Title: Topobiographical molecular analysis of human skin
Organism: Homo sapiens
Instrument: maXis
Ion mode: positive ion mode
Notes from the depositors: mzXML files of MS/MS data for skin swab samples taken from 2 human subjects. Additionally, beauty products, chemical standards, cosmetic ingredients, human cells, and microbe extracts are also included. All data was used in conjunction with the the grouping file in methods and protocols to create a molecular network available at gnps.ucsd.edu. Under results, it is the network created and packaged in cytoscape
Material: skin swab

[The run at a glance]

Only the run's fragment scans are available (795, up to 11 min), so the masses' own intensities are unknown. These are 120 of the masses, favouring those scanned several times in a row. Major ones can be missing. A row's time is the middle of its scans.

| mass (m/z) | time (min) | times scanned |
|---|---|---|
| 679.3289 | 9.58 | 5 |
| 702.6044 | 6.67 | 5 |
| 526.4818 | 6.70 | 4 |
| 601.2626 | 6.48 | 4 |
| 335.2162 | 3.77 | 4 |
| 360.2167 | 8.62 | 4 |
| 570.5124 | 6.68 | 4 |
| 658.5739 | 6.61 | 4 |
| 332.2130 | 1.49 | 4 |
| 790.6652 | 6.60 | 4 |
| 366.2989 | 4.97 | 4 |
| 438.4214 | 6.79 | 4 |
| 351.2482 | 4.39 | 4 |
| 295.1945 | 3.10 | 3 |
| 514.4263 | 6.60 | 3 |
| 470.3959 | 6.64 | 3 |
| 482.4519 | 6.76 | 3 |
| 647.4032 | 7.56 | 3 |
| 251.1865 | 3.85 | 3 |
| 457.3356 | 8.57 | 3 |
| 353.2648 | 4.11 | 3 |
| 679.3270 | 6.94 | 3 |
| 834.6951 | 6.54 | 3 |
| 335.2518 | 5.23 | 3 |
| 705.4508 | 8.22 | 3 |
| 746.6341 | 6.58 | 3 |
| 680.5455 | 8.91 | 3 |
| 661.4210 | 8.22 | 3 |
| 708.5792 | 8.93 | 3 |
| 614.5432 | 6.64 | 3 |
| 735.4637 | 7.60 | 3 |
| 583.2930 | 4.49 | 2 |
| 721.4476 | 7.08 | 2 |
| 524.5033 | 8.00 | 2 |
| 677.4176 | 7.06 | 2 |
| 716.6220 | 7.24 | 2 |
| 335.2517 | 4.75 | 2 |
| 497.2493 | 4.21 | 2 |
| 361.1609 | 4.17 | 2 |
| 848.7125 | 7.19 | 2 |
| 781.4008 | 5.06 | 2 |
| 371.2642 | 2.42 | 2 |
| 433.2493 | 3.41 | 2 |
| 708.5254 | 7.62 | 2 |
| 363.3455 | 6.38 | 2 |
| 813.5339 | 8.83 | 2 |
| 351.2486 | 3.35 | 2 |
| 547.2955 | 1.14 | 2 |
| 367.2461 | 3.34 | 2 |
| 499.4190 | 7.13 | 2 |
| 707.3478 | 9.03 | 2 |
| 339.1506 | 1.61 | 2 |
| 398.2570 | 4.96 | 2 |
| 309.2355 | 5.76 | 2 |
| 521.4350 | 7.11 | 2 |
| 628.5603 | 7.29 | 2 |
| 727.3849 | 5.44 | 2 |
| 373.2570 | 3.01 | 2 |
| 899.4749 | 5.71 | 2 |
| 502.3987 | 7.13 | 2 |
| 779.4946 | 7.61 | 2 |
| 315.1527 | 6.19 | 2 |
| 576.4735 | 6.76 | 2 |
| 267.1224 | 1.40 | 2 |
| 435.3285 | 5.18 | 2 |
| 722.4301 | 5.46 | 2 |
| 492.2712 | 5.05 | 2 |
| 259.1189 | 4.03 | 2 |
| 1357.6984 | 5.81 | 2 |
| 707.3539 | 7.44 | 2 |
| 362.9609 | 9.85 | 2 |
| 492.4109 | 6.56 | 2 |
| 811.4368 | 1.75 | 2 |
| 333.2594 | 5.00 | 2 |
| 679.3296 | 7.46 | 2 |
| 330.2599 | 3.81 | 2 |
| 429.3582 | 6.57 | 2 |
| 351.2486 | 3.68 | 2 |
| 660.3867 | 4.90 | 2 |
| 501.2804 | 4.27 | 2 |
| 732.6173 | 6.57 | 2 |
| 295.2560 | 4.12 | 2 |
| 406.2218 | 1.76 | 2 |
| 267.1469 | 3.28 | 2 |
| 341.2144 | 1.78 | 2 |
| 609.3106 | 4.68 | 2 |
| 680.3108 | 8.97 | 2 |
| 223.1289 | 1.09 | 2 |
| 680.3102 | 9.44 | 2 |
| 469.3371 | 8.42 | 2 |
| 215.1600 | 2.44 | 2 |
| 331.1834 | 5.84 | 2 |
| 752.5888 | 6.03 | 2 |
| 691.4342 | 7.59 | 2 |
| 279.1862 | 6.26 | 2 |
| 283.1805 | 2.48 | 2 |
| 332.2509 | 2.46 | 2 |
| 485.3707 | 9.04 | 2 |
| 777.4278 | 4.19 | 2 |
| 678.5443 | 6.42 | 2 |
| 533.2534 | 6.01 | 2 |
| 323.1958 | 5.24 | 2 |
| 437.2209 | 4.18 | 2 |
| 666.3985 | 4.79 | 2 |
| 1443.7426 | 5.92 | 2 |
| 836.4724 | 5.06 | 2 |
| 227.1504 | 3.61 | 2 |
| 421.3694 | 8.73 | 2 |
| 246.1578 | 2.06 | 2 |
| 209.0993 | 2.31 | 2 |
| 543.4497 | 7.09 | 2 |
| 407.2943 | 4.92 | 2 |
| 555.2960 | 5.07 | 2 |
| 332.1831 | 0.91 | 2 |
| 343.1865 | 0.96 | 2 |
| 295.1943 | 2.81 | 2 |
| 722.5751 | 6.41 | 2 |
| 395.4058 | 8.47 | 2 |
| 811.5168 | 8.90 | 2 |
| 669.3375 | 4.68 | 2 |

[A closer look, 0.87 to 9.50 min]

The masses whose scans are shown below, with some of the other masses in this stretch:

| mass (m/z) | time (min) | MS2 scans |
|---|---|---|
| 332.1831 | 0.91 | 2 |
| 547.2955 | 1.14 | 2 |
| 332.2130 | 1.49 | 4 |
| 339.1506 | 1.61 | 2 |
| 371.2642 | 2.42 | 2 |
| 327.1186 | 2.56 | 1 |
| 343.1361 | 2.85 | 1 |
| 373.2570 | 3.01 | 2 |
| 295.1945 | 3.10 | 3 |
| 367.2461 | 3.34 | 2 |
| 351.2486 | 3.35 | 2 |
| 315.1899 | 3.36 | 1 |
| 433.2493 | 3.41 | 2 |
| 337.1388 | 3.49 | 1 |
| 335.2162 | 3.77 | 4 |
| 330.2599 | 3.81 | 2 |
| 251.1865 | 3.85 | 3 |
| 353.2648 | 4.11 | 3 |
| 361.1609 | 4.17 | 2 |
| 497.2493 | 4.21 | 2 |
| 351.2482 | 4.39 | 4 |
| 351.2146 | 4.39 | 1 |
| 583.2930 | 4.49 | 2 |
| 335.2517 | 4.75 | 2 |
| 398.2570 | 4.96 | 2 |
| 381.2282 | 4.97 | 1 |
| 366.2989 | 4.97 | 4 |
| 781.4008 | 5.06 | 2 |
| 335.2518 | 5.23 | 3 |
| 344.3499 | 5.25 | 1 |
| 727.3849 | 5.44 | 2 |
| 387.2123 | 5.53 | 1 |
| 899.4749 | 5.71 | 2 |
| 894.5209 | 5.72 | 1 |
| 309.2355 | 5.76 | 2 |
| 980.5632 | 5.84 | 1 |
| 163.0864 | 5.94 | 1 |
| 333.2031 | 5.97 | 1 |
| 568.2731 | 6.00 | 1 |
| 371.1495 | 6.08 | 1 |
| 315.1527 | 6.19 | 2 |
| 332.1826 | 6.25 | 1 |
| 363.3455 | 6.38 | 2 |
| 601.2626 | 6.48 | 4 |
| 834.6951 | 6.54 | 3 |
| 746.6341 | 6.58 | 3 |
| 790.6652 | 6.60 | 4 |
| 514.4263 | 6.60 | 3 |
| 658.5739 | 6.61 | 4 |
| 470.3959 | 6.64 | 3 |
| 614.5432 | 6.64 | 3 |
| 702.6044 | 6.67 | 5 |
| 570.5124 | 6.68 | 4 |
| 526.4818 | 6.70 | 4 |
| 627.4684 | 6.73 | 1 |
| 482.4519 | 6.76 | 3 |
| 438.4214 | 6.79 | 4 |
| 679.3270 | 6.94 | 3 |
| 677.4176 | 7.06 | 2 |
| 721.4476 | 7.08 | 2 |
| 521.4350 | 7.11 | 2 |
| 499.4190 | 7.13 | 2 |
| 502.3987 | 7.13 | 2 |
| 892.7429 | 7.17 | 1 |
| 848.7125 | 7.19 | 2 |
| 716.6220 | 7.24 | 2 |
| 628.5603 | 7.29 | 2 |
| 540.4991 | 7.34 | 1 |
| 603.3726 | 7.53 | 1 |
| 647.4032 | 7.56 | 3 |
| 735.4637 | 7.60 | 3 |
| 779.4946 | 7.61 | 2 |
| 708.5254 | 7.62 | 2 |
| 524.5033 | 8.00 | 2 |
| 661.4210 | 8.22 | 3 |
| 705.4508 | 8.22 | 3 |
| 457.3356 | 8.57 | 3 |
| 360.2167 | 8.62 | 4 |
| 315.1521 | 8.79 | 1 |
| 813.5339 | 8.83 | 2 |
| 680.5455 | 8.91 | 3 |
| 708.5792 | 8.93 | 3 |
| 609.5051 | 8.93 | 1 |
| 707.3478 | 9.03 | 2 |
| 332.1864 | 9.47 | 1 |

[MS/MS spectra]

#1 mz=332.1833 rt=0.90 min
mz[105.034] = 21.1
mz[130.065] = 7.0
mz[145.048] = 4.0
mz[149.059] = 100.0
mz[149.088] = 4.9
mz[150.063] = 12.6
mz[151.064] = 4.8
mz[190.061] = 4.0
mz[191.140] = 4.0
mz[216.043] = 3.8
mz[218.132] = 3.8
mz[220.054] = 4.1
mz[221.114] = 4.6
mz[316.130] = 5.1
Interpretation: Fragments: 221.114 C13H17O3+, 149.059 C9H9O2+, 130.065 C9H8N+, 105.034 C7H5O+. Best ion formula, uncertain: C19H26NO4+. Confidence 0.58.

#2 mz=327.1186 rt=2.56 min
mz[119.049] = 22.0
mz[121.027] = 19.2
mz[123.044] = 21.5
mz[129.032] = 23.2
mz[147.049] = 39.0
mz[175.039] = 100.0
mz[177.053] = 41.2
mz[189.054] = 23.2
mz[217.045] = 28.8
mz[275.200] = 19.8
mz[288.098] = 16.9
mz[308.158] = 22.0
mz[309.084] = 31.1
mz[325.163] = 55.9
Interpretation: Best ion formula, uncertain: C19H19O5+. This scan alone may not settle the call.

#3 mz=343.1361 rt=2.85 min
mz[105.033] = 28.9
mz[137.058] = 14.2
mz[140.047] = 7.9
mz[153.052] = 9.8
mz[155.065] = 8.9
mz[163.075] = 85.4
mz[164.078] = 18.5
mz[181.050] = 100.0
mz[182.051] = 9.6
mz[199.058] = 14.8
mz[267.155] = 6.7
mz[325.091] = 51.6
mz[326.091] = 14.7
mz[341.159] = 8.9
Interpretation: Best ion formula, uncertain: C17H19N4O4+. This scan alone may not settle the call. Confidence 0.55.

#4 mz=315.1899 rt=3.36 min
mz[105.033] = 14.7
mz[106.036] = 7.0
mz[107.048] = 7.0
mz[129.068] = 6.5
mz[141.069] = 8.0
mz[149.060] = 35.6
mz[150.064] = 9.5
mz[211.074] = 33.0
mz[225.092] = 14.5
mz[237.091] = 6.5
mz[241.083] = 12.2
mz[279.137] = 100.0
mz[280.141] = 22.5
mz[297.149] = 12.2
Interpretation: Probably not a sample metabolite as such: calcium adduct ion, CaC12H32N2O3Na+. Confidence 0.53.

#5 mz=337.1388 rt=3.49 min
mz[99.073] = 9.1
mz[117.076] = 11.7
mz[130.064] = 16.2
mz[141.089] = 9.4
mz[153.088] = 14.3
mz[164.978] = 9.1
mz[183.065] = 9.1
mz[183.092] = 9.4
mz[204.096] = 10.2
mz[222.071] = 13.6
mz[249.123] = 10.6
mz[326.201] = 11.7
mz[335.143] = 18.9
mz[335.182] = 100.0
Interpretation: Best ion formula, uncertain: C19H22NaO4+. Another ion of the same compound would help confirm this.

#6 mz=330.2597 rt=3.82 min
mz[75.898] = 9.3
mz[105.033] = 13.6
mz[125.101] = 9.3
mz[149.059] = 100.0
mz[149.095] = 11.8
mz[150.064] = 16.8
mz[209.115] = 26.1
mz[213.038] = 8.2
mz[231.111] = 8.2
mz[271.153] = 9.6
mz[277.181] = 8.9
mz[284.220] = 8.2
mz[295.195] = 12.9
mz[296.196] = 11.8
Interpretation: Best ion formula, uncertain: C18H36NO4+. This scan alone may not settle the call. Confidence 0.58.

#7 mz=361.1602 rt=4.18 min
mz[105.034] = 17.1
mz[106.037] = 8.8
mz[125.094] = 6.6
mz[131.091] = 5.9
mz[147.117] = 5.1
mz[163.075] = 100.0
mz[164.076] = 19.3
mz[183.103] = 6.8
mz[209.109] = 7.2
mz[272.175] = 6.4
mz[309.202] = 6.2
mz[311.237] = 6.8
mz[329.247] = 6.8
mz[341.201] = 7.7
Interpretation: Best ion formula, uncertain: C20H25O6+. Another ion of the same compound would help confirm this. Confidence 0.69.

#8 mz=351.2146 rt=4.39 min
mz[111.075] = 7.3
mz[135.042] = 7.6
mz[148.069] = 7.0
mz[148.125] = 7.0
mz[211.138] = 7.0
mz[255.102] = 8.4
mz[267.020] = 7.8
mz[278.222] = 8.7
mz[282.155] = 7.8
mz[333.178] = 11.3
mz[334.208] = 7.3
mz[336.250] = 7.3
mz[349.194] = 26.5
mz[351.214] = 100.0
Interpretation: Best ion formula, uncertain: C18H32NaO5+. Another ion of the same compound would help confirm this.

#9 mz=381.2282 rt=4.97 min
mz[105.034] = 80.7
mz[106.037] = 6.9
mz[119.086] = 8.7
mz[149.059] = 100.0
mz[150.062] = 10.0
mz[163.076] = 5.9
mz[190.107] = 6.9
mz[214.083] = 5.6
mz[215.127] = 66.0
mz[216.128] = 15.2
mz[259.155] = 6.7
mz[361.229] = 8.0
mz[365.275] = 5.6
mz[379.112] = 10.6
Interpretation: Peaks explained: 149.059 C9H9O2+, 105.034 C7H5O+. Best ion formula, uncertain: C21H33O6+. Confidence 0.58.
Candidates for C21H32O6 [M+H]+, with the chance of each: 2-[2-(3-ethoxycarbonylheptan-3-yloxy)ethoxy]ethyl benzoate, CCCCC(CC)(OCCOCCOC(=O)c1ccccc1)C(=O)OCC 8% | 2-[2-[2-(2-ethylhexanoyloxy)ethoxy]ethoxy]ethyl benzoate, CCCCC(CC)C(=O)OCCOCCOCCOC(=O)c1ccccc1 6% | not listed 86%

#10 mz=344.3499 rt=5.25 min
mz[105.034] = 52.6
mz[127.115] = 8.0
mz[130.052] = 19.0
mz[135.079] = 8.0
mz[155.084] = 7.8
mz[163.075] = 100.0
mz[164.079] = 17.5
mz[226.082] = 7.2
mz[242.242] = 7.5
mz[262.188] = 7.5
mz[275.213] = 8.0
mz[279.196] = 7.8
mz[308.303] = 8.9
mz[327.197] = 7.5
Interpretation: Best ion formula, uncertain: C21H46NO2+. This scan alone may not settle the call.

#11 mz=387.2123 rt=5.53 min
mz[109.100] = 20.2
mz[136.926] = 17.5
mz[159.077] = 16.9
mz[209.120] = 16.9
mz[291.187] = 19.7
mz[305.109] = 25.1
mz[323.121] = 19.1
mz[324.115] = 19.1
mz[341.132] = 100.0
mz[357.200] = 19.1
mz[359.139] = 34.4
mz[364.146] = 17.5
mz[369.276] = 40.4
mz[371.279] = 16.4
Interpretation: Best ion formula, uncertain: C23H31O5+. This scan alone may not settle the call.

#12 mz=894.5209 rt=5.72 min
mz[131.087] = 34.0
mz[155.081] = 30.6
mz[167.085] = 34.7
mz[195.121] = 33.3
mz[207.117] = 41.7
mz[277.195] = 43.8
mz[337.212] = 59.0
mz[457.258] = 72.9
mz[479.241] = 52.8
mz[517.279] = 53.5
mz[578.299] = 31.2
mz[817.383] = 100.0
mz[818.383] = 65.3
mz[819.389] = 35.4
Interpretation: Fragments: 337.212 C23H29O2+, 277.195 C21H25+, 207.117 C16H15+. Best ion formula, uncertain: C47H76NO15+. Confidence 0.58.
Candidates for C47H75NO15 [M+H]+, with the chance of each: CC1C=CC=CC=CC=CC=CC=CC=CC(OC2OC(C)C(O)C(N)C2O)CC2OC(O)(CC(O)C(O)CCC(O)CC(O)CC(O)CC(=O)OC(C)C(C)C1O)CC(O)C2C 38% | not listed 62%

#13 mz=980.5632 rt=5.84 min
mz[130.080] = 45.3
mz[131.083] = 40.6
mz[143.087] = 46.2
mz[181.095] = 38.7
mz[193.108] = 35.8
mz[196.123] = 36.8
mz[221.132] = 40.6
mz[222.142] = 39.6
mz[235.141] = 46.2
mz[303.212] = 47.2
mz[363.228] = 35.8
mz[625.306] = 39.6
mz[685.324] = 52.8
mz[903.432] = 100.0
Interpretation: Fragments: 685.324 C30H53O17+, 143.087 C11H11+, 131.083 C10H11+. Best ion formula, uncertain: C51H82NO17+. Confidence 0.64.
Candidates for C51H81NO17 [M+H]+, with the chance of each: CCCCOC(=O)C1C(O)CC2(O)CC(O)CC(O)C(O)CCC(O)CC(O)CC(=O)OC(C)C(C)C(O)C(C)C=CC=CC=CC=CC=CC=CC=CC(OC3OC(C)C(O)C(N)C3O)CC1O2 38% | CCCCOC(=O)C1C(O)CC2OC1CC(OC1OC(C)C(O)C(N)C1O)C=CC=CC=CC=CC=CC=CC=CC(C)C(O)C(C)C(C)OC(=O)CC(O)CC(O)CCC(O)C(O)CC(O)C2O 4% | not listed 58%

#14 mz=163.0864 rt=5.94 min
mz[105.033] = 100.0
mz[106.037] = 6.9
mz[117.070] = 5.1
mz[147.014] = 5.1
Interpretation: Ion C9H11N2O+, likely [M+H]+ of C9H10N2O; structure open. Confidence 0.72.
Candidates for C9H10N2O [M+H]+, with the chance of each: 2-hydrazinylidene-1-phenylpropan-1-one, CC(=NN)C(=O)c1ccccc1 10% | not listed 90%

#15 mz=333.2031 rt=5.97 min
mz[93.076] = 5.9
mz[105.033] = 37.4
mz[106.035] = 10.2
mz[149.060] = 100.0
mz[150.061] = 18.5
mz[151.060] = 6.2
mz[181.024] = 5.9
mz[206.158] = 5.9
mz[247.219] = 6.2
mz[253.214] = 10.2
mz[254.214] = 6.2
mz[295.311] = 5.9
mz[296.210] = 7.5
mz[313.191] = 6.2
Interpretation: Best ion formula, uncertain: C18H30NaO4+. Another ion of the same compound would help confirm this. Confidence 0.68.

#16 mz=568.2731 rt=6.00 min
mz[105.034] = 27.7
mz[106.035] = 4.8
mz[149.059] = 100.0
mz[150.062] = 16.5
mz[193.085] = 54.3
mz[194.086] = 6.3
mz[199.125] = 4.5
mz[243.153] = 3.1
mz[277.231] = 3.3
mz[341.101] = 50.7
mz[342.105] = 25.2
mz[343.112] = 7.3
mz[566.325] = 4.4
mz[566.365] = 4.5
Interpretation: Assigned product ions: 193.085 C11H13O3+, 149.059 C9H9O2+, 105.034 C7H5O+. Best ion formula, uncertain: C28H42NO11+. Confidence 0.56.

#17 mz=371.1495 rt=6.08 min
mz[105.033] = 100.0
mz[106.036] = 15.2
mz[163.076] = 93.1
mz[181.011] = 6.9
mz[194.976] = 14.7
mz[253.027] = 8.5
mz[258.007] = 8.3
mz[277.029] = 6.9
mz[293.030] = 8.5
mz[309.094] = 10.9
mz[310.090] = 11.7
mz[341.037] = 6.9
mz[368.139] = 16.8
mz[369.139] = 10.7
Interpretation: Best ion formula, uncertain: C21H23O6+. This scan alone may not settle the call. Confidence 0.81.

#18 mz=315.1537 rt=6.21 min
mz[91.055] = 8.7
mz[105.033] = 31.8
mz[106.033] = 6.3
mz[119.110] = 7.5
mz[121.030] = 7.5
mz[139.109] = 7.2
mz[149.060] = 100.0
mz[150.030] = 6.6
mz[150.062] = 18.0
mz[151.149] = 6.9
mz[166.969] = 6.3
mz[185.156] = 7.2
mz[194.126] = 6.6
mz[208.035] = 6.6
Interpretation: Assigned product ions: 151.149 C11H19+, 149.060 C9H9O2+, 105.033 C7H5O+, 91.055 C7H7+. Best ion formula, uncertain: C17H24NaO4+. Confidence 0.54.
Candidates for C17H24O4 [M+Na]+, with the chance of each: 2-octanoyloxyethyl benzoate, CCCCCCCC(=O)OCCOC(=O)c1ccccc1 19% | 2-(2-ethylhexanoyloxy)ethyl benzoate, CCCCC(CC)C(=O)OCCOC(=O)c1ccccc1 5% | not listed 76%

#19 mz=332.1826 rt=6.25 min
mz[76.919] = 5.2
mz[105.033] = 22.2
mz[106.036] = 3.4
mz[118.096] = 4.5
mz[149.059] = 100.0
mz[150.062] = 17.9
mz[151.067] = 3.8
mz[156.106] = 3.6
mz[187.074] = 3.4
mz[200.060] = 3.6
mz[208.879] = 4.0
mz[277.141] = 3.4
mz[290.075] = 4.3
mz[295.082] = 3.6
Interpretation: Best ion formula, uncertain: C19H26NO4+. This scan alone may not settle the call. Confidence 0.69.

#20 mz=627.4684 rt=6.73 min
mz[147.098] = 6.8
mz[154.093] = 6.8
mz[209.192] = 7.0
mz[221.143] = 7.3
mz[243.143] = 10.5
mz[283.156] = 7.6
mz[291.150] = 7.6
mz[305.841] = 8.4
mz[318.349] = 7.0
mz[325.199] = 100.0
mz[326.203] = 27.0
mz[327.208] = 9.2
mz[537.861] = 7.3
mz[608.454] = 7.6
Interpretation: [M+H]+ of C32H66O11; a weak lead is CCCCCCCCCCCCOCCOCCOCCOCCOCCOCCOCCOCCOCCOCCO or something close to it. This scan alone may not settle the call. Confidence 0.65.

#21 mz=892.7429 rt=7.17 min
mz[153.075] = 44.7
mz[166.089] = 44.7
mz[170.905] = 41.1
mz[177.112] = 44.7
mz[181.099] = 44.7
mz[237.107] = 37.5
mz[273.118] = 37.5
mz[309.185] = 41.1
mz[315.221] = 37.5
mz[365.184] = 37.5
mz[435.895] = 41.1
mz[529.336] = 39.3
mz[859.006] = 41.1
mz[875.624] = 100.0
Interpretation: Best ion formula, uncertain: C57H98NO6+. This scan alone may not settle the call.

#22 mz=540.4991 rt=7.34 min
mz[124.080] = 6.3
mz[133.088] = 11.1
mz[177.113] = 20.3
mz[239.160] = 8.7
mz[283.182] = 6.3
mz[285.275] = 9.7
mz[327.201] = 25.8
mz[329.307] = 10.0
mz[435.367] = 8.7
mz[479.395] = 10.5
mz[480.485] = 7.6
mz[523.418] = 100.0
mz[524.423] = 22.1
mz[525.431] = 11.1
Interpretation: Best ion formula, uncertain: C33H66NO4+. Some main peaks are unassigned, so the spectrum may be mixed.

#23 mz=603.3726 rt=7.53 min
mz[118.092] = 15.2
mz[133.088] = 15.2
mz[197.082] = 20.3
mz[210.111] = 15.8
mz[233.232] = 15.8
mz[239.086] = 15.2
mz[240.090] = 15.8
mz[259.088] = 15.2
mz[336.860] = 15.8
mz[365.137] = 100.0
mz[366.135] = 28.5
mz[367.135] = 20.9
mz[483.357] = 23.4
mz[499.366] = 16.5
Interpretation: Best ion formula, uncertain: C28H59O11S+. Another ion of the same compound would help confirm this.

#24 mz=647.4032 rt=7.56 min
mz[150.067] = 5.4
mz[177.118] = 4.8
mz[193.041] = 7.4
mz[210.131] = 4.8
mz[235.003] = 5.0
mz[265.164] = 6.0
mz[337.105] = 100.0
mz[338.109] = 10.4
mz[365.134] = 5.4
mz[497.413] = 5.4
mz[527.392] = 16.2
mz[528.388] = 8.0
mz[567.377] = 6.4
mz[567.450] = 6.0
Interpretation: Best ion formula, uncertain: C30H63O12S+. Another ion of the same compound would help confirm this.

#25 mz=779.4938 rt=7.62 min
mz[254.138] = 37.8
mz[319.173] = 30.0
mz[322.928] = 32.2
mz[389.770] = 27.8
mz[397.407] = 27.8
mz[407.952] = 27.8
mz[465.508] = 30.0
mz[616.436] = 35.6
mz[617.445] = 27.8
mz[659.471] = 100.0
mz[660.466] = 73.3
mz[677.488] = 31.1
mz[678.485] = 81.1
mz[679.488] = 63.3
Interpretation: Best ion formula, uncertain: C38H76KO13+. Another ion of the same compound would help confirm this.

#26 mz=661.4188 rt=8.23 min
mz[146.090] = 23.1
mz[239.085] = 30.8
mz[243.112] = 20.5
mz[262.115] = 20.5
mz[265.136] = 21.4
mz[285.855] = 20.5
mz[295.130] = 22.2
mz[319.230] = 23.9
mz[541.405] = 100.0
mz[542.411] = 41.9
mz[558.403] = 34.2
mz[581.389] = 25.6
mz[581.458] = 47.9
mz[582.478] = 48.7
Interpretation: Best ion formula, uncertain: C31H65O12S+. Another ion of the same compound would help confirm this.

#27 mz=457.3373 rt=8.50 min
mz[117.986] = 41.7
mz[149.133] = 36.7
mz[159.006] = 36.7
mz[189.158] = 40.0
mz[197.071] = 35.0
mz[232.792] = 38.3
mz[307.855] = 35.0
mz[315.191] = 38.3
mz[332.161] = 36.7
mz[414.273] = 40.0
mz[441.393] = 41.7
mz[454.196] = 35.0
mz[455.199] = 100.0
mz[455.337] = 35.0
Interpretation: Best ion formula, uncertain: C24H51NaO4P+. Another ion of the same compound would help confirm this.

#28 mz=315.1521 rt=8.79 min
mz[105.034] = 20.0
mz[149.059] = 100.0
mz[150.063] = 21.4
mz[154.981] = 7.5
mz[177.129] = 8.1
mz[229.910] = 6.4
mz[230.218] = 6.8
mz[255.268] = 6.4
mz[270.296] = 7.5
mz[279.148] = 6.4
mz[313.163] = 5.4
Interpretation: Fragment formulas: 149.059 C9H9O2+, 105.034 C7H5O+. Best ion formula, uncertain: C17H24NaO4+. Confidence 0.54.
Candidates for C17H24O4 [M+Na]+, with the chance of each: 2-octanoyloxyethyl benzoate, CCCCCCCC(=O)OCCOC(=O)c1ccccc1 19% | 2-(2-ethylhexanoyloxy)ethyl benzoate, CCCCC(CC)C(=O)OCCOC(=O)c1ccccc1 5% | not listed 76%

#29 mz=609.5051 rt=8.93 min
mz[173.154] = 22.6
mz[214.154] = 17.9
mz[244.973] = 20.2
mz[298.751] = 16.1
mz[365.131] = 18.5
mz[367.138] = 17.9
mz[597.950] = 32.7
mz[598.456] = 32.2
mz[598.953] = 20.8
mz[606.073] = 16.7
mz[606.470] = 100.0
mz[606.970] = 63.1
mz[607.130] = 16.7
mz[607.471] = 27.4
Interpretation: Best ion formula, uncertain: C32H69N2O8+. Another ion of the same compound would help confirm this.

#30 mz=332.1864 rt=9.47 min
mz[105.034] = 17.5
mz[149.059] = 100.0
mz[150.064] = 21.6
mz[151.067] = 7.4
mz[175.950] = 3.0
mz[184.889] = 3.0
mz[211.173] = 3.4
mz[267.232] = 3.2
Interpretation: Peaks explained: 149.059 C9H9O2+, 105.034 C7H5O+. Best ion formula, uncertain: C19H26NO4+. Confidence 0.76. Class: Benzene and substituted derivatives.

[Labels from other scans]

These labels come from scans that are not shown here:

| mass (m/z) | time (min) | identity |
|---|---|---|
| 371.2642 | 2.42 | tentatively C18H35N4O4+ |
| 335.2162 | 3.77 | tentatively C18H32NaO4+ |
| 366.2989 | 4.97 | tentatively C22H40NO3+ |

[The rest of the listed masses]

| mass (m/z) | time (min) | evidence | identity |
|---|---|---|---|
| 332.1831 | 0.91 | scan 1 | tentatively C19H26NO4+ |
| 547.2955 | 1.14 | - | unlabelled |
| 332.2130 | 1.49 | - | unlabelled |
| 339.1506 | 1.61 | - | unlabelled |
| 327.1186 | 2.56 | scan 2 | tentatively C19H19O5+ |
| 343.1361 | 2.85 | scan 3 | tentatively C17H19N4O4+ |
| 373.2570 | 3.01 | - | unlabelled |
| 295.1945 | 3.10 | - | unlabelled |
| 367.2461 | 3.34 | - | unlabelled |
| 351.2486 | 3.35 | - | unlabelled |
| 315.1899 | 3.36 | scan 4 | probably a calcium adduct ion |
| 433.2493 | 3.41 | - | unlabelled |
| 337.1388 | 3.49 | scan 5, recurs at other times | tentatively C19H22NaO4+ (perhaps background, or a peak's tail) |
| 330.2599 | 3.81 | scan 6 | tentatively C18H36NO4+ |
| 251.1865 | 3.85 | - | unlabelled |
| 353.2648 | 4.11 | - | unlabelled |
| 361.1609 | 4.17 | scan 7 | tentatively C20H25O6+ |
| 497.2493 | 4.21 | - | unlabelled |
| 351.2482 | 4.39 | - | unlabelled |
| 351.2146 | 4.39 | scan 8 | tentatively C18H32NaO5+ |
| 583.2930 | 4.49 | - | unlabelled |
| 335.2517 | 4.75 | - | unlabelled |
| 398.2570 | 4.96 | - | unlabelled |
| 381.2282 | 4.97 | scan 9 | tentatively C21H33O6+ |
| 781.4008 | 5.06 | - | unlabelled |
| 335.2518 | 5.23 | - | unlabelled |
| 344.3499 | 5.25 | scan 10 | tentatively C21H46NO2+ |
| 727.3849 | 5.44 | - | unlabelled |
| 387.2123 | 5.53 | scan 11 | tentatively C23H31O5+ |
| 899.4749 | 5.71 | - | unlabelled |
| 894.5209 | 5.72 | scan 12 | tentatively C47H76NO15+ |
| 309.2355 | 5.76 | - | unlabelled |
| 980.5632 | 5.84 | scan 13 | tentatively C51H82NO17+ |
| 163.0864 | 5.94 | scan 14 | probably C9H10N2O [M+H]+ |
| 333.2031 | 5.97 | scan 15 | tentatively C18H30NaO4+ |
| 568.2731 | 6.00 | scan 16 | tentatively C28H42NO11+ |
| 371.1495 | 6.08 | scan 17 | tentatively C21H23O6+ |
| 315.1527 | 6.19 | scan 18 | tentatively C17H24NaO4+ |
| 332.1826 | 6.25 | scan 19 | tentatively C19H26NO4+ |
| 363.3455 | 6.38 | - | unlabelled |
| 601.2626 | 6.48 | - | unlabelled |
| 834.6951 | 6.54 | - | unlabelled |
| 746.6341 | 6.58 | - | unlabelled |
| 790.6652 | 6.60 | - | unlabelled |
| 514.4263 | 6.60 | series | likely a PEG-type polymer or detergent, one of a series 44.026 Da apart in neutral mass |
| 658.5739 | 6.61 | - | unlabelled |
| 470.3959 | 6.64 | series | likely a PEG-type polymer or detergent, one of a series 44.026 Da apart in neutral mass |
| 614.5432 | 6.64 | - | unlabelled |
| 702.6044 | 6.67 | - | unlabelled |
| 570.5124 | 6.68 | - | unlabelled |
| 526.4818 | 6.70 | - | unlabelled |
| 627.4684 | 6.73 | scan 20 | tentatively CCCCCCCCCCCCOCCOCCOCCOCCOCCOCCOCCOCCOCCOCCO or an isomer, C32H66O11 [M+H]+, usually a lab contaminant |
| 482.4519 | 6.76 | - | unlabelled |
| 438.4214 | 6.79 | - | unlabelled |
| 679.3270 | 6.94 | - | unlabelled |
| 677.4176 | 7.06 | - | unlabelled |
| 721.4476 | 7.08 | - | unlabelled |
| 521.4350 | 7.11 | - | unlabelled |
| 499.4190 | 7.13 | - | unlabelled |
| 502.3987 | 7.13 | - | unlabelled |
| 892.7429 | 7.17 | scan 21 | tentatively C57H98NO6+, in a PEG-type series, so probably a contaminant |
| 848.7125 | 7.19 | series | likely a PEG-type polymer or detergent, one of a series 44.026 Da apart in neutral mass |
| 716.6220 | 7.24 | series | likely a PEG-type polymer or detergent, one of a series 44.026 Da apart in neutral mass |
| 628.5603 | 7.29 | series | likely a PEG-type polymer or detergent, one of a series 44.026 Da apart in neutral mass |
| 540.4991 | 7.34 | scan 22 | tentatively C33H66NO4+ (the spectrum may be mixed) |
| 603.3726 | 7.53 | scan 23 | tentatively C28H59O11S+, in a PEG-type series, so probably a contaminant |
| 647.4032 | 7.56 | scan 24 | tentatively C30H63O12S+, in a PEG-type series, so probably a contaminant |
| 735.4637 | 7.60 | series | likely a PEG-type polymer or detergent, one of a series 44.026 Da apart in neutral mass |
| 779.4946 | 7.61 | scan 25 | tentatively C38H76KO13+, in a PEG-type series, so probably a contaminant |
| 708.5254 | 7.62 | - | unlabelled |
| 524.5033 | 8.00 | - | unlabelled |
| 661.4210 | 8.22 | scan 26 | tentatively C31H65O12S+ |
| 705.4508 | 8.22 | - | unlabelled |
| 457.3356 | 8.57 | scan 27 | tentatively C24H51NaO4P+ |
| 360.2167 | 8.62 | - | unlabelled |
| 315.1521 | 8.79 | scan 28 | tentatively C17H24NaO4+ |
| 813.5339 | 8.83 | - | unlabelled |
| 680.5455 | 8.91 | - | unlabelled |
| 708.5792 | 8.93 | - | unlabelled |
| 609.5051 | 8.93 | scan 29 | tentatively C32H69N2O8+ |
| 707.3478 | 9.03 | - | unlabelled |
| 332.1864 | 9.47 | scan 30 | tentatively C19H26NO4+ |